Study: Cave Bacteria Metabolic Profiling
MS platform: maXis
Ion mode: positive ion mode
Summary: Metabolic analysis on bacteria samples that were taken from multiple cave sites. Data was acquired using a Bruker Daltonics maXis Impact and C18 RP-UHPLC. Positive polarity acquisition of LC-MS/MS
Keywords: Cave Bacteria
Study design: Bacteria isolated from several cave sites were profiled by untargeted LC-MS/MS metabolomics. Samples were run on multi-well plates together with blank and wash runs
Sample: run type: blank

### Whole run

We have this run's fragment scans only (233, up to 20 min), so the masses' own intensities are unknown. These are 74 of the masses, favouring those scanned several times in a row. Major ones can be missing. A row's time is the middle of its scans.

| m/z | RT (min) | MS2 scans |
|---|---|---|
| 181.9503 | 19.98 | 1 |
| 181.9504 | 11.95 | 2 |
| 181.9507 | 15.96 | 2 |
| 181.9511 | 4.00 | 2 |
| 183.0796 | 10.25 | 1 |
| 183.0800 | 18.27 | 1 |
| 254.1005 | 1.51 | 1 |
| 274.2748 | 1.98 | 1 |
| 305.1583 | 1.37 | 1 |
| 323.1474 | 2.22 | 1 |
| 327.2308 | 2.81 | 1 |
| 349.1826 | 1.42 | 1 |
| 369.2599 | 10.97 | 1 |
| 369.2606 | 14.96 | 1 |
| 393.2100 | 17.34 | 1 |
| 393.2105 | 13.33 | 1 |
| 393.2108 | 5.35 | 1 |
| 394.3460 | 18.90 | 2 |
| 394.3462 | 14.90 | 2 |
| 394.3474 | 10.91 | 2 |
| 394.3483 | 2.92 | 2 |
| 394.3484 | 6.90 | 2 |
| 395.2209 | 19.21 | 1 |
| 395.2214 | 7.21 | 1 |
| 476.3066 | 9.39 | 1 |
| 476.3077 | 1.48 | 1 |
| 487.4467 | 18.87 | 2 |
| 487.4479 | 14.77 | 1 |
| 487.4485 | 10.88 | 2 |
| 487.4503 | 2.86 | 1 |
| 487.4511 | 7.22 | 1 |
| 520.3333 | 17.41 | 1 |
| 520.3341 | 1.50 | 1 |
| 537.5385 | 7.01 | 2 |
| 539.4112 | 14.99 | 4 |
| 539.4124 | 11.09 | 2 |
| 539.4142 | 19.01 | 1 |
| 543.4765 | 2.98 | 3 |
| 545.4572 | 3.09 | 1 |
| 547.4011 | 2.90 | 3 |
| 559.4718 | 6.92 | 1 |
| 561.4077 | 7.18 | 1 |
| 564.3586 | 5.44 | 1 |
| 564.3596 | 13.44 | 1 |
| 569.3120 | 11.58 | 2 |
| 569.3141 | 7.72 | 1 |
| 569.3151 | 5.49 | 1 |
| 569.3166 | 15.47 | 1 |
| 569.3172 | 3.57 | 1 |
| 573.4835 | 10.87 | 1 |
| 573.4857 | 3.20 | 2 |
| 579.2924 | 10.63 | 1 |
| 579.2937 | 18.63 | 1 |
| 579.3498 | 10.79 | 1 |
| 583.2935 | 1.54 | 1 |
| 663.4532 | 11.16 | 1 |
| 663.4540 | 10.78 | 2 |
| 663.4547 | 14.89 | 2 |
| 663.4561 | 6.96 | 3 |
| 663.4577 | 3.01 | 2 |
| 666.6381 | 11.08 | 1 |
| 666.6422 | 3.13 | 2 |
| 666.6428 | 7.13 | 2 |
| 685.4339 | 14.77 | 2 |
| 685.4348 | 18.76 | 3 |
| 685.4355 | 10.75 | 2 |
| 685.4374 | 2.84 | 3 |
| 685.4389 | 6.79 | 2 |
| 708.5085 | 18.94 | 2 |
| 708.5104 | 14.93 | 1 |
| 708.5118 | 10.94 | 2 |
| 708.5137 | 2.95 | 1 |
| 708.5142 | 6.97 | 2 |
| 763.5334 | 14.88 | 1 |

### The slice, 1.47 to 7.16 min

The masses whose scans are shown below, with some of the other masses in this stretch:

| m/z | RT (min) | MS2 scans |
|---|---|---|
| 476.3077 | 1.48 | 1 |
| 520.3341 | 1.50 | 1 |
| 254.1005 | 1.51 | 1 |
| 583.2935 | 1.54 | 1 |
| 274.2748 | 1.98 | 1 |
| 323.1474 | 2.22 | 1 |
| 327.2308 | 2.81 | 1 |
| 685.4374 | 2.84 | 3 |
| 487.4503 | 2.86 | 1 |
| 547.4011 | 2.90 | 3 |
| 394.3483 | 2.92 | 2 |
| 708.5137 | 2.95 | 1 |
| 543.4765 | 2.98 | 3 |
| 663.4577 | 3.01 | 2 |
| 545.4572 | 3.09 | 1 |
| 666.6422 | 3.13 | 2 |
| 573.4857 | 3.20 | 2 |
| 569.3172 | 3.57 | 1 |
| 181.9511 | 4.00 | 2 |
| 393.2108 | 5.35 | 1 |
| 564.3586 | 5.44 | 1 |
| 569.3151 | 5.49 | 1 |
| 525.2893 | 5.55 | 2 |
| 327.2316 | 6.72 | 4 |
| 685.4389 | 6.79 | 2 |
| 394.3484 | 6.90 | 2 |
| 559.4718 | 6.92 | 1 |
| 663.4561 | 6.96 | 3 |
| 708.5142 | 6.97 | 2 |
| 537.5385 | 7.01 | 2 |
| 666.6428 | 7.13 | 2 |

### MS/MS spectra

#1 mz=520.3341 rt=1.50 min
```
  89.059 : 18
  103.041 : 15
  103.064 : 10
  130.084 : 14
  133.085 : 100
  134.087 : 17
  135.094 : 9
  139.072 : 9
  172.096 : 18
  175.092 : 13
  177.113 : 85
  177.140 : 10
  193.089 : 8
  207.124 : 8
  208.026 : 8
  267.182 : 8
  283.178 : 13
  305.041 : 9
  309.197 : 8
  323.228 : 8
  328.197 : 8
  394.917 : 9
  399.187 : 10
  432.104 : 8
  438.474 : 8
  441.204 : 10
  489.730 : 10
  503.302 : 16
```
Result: Likely undecaethylene glycol, OCCOCCOCCOCCOCCOCCOCCOCCOCCOCCOCCO (C22H46O12, [M+NH4]+).
Ranked candidates for C22H46O12 [M+NH4]+:
undecaethylene glycol, OCCOCCOCCOCCOCCOCCOCCOCCOCCOCCOCCO: 83%
not listed: 17%
Peak formulas, by exact mass:
89.059 = C4H9O2+ (*CCOCCO)
133.085 = C6H13O3+ (*CCOCCOCCO)
172.096 = C8H14NO3+
177.113 = C8H17O4+ (*CCOCCOCCOCCO)
207.124 = C9H19O5+ (*COCCOCCOCCOCCO)
267.182 = C12H27O6+ (*CCOCCOCCOCCOCCOCCO)
328.197 = C13H30NO8+
503.302 = C22H47O12+

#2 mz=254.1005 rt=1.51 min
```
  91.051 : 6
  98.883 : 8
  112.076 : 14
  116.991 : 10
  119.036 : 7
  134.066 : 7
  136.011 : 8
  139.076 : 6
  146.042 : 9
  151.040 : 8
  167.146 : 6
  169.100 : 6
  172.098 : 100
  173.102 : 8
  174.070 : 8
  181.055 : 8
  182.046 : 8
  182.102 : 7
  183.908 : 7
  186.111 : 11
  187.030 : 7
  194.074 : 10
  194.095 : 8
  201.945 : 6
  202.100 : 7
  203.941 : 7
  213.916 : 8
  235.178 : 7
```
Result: Ranked ion formulas (unconfirmed): C12H16NO5+ 0.18.

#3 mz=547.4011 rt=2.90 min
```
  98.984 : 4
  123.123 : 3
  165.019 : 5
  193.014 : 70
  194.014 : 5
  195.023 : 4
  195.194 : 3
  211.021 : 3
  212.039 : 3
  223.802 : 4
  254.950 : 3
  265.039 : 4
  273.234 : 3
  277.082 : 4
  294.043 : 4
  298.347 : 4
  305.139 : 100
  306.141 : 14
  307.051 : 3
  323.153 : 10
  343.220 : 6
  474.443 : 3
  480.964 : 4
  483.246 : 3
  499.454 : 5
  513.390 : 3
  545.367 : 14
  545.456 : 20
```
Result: Likely formula C33H54O6 ([M+H]+, ion C33H55O6+).
Peak formulas, by exact mass:
165.019 = C8H5O4+
193.014 = C9H5O5+
305.139 = C17H21O5+

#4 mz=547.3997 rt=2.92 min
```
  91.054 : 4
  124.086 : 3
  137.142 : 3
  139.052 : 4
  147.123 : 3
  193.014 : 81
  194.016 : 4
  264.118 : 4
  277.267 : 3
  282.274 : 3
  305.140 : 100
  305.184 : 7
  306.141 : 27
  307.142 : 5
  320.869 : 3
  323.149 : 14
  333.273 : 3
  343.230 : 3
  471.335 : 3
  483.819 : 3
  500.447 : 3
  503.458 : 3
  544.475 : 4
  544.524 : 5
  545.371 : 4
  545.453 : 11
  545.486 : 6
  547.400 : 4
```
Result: Likely formula C33H54O6 ([M+H]+, ion C33H55O6+). Likely class: Benzene and substituted derivatives.
Ranked candidates for C33H54O6 [M+H]+:
Tris(2-ethylhexyl)trimellitate, CCCCC(CC)COC(=O)c1ccc(C(=O)OCC(CC)CCCC)c(C(=O)OCC(CC)CCCC)c1: 27%
trioctyl benzene-1,2,4-tricarboxylate, CCCCCCCCOC(=O)c1ccc(C(=O)OCCCCCCCC)c(C(=O)OCCCCCCCC)c1: 19%
tris(6-methylheptyl) benzene-1,2,4-tricarboxylate, CC(C)CCCCCOC(=O)c1ccc(C(=O)OCCCCCC(C)C)c(C(=O)OCCCCCC(C)C)c1: 5%
trioctan-2-yl benzene-1,2,4-tricarboxylate, CCCCCCC(C)OC(=O)c1ccc(C(=O)OC(C)CCCCCC)c(C(=O)OC(C)CCCCCC)c1: 4%
not listed: 45%
Peak formulas, by exact mass:
193.014 = C9H5O5+
305.140 = C17H21O5+
323.149 = C17H23O6+
547.400 = C33H55O6+ (precursor)

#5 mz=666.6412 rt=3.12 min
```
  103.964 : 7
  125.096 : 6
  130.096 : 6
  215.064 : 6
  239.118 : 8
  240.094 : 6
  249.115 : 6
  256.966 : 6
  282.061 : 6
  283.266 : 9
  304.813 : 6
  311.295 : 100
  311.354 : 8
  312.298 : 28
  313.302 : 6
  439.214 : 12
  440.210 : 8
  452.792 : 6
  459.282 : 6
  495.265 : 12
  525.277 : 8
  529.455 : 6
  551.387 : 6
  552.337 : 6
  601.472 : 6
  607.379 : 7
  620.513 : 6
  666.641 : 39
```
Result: Ion formula probably C42H84NO4+.
Peak formulas, by exact mass:
125.096 = C8H13O+
283.266 = C18H35O2+
311.295 = C20H39O2+
666.641 = C42H84NO4+ (precursor)

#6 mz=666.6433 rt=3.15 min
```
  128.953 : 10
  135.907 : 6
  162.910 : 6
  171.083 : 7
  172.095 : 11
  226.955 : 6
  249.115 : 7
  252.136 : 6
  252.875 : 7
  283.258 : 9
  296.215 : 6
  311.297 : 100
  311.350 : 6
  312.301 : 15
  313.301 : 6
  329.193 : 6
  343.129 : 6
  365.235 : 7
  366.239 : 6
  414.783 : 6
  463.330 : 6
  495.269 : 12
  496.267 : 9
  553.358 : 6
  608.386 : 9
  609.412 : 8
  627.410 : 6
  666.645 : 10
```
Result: Ranked ion formulas (unconfirmed): C42H84NO4+ 0.34.

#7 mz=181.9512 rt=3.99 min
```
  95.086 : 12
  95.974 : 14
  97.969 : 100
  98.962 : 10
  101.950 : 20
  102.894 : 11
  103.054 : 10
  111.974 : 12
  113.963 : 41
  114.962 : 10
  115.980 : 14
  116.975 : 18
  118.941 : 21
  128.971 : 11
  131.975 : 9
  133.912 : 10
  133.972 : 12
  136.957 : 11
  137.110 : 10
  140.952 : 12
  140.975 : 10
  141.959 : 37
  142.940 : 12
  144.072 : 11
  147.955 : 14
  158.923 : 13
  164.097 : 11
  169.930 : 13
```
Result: Likely inorganic or metal-containing ion. A better scan would help confirm this.

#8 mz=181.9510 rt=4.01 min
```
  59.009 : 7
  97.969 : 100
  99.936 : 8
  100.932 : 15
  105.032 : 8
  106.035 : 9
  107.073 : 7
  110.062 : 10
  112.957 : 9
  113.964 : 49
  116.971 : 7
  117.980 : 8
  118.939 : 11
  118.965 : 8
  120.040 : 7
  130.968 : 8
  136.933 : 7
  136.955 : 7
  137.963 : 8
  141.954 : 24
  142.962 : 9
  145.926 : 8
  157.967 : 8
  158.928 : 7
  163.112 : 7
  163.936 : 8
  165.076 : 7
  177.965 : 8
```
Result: Likely inorganic or metal-containing ion. A better scan would help confirm this.

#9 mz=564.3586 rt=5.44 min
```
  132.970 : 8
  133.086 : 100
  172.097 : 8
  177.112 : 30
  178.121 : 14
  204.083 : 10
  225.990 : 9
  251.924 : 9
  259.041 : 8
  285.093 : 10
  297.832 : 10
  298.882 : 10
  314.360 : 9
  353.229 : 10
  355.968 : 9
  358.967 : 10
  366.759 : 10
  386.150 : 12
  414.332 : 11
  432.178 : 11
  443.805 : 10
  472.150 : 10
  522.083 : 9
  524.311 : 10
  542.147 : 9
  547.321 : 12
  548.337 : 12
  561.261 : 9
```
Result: Likely dodecaethylene glycol, OCCOCCOCCOCCOCCOCCOCCOCCOCCOCCOCCOCCO (C24H50O13, [M+NH4]+).
Ranked candidates for C24H50O13 [M+NH4]+:
dodecaethylene glycol, OCCOCCOCCOCCOCCOCCOCCOCCOCCOCCOCCOCCO: 83%
not listed: 17%
Peak formulas, by exact mass:
133.086 = C6H13O3+ (*CCOCCOCCO)
172.097 = C8H14NO3+
177.112 = C8H17O4+ (*CCOCCOCCOCCO)
178.121 = C11H16NO+
204.083 = C15H10N+

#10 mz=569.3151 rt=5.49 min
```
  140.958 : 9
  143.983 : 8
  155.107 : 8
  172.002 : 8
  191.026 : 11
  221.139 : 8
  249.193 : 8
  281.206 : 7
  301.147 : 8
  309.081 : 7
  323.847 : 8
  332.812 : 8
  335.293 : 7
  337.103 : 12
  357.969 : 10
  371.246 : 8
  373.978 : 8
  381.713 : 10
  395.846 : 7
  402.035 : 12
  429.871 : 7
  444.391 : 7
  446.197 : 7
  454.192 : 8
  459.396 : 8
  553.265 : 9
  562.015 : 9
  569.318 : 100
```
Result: Comes out with scan 9, and together they fit one molecule, C24H50O13, as [M+NH4]+ there and [M+Na]+ here. The ion is then C24H50NaO13+.

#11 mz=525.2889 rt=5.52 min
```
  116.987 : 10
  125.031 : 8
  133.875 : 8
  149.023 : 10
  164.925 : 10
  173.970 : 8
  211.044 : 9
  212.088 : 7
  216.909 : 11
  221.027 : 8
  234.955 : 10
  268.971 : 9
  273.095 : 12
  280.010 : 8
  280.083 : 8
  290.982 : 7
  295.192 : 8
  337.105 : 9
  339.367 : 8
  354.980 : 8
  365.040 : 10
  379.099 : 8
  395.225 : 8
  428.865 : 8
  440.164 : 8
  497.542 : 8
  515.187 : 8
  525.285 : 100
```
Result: Ion formula probably C22H46NaO12+. Another ion of the same compound would help confirm this.

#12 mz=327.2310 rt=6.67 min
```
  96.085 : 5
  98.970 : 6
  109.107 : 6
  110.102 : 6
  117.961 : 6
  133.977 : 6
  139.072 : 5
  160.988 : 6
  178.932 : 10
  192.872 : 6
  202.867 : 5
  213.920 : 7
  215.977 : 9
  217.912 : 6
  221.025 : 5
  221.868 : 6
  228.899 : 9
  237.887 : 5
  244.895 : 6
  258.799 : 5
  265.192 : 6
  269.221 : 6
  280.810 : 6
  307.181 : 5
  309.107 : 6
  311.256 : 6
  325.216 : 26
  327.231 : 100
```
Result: Ion formula probably C20H32NaO2+. Another ion of the same compound would help confirm this.

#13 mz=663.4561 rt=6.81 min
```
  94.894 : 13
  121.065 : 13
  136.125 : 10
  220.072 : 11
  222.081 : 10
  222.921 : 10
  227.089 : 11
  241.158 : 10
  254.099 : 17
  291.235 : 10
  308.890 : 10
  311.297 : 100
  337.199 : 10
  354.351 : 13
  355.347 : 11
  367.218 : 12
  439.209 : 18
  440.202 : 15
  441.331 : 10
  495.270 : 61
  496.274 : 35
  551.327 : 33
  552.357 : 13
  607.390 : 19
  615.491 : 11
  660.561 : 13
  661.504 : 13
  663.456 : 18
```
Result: Ion formula probably C42H64O4P+. A better scan would help confirm this.
Peak formulas, by exact mass:
121.065 = C8H9O+
337.199 = C26H25+
439.209 = C26H32O4P+
495.270 = C30H40O4P+
551.327 = C34H48O4P+
607.390 = C38H56O4P+
663.456 = C42H64O4P+ (precursor)

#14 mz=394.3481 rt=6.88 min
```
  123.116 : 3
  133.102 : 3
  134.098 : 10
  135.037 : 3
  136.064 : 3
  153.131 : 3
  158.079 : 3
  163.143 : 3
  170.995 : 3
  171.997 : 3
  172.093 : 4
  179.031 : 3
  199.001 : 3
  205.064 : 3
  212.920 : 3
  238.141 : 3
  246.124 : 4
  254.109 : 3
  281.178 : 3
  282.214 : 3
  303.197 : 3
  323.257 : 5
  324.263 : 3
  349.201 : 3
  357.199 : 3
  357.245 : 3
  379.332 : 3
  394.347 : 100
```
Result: [M+H]+ of C28H43N; best candidate, uncertain: DODPA, CC(C)(C)CC(C)(C)c1ccc(Nc2ccc(C(C)(C)CC(C)(C)C)cc2)cc1.

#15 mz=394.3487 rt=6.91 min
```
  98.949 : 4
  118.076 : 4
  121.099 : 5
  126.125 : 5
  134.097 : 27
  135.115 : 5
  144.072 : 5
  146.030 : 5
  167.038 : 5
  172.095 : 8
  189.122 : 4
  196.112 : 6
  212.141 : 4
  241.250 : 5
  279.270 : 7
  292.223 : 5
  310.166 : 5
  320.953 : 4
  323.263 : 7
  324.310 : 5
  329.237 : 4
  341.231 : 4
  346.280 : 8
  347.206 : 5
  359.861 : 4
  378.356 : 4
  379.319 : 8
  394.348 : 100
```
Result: Ion formula probably C28H44N+. A better scan would help confirm this.

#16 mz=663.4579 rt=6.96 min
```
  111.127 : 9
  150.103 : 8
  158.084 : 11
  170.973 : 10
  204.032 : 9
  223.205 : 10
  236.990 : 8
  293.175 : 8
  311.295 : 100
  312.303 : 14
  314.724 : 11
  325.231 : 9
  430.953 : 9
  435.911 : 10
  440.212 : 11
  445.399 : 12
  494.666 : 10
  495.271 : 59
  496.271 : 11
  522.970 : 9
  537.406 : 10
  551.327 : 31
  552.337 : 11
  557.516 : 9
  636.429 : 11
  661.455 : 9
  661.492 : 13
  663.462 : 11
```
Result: Ion formula probably C42H64O4P+. A better scan would help confirm this.

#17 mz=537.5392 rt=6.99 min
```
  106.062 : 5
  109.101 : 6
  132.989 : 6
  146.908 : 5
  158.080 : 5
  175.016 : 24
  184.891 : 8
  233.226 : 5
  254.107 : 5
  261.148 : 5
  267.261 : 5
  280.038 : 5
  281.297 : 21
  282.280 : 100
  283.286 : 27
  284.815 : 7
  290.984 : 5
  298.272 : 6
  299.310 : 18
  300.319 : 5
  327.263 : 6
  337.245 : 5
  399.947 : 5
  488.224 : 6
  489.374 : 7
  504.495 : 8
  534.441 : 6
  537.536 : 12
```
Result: Ranked ion formulas (unconfirmed): C34H69N2O2+ 0.14.

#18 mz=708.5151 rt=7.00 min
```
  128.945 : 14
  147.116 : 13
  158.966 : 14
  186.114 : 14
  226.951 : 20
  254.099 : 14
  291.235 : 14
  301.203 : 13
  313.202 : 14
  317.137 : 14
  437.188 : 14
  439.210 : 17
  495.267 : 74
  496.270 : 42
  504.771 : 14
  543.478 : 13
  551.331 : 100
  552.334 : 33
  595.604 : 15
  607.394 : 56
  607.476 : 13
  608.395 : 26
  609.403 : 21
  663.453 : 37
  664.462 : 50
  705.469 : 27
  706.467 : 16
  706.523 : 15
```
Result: Precursor loses C2H7N to 663.453. Ranked ion formulas (unconfirmed): C37H75NO9P+ 0.31.

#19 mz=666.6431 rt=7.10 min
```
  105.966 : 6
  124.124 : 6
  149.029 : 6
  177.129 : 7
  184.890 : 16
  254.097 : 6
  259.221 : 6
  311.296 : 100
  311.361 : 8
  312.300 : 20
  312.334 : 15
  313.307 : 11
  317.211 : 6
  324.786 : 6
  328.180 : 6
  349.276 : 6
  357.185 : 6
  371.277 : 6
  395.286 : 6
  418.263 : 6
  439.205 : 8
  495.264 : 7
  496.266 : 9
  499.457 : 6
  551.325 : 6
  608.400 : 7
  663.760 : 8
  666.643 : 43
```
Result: Ranked ion formulas (unconfirmed): C42H84NO4+ 0.22.

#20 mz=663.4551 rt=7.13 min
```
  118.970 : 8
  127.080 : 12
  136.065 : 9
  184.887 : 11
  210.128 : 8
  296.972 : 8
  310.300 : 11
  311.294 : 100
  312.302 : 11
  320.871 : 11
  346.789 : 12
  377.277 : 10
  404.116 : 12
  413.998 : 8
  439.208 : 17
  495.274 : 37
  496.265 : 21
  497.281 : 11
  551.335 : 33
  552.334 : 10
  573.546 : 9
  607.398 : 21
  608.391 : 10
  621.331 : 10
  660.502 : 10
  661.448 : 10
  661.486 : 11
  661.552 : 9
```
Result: Ion formula probably C42H64O4P+.

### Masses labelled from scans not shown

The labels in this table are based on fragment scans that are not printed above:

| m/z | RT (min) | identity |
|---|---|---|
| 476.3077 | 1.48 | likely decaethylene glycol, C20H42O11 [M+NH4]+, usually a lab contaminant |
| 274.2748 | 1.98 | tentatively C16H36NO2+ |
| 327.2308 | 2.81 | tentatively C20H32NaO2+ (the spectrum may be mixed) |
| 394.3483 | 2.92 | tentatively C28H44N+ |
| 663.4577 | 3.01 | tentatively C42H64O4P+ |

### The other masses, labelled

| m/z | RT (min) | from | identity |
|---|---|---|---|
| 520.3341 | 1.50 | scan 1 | likely undecaethylene glycol, C22H46O12 [M+NH4]+, usually a lab contaminant |
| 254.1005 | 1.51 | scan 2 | unlabelled |
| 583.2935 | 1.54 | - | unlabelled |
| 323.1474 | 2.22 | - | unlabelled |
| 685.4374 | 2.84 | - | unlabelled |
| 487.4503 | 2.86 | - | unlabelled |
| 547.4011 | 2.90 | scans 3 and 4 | probably C33H54O6 [M+H]+ |
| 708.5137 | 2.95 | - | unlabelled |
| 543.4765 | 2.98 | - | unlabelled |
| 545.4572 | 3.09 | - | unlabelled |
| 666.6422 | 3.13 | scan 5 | tentatively C42H84NO4+ |
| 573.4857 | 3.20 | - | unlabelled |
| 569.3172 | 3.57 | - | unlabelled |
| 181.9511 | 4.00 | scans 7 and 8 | probably an inorganic or metal-containing ion |
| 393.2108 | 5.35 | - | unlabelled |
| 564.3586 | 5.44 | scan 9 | likely dodecaethylene glycol, C24H50O13 [M+NH4]+, usually a lab contaminant |
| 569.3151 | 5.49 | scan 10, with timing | probably [M+Na]+ of the molecule that gives 564.3586 (likely dodecaethylene glycol), usually a lab contaminant |
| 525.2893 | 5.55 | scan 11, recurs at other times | tentatively C22H46NaO12+ (perhaps background, or a peak's tail) |
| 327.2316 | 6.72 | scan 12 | tentatively C20H32NaO2+ |
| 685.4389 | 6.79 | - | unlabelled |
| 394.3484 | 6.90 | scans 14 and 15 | tentatively DODPA, C28H43N [M+H]+, usually a lab contaminant |
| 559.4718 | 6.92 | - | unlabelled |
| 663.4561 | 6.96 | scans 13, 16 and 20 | tentatively C42H64O4P+ |
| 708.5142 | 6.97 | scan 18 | unlabelled |
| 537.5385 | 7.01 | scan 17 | unlabelled |
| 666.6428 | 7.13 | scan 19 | unlabelled |

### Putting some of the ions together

- At 5.44 min, 2 masses probably come from one molecule, likely dodecaethylene glycol (C24H50O13), usually a lab contaminant: 564.3586 [M+NH4]+ and 569.3151 [M+Na]+.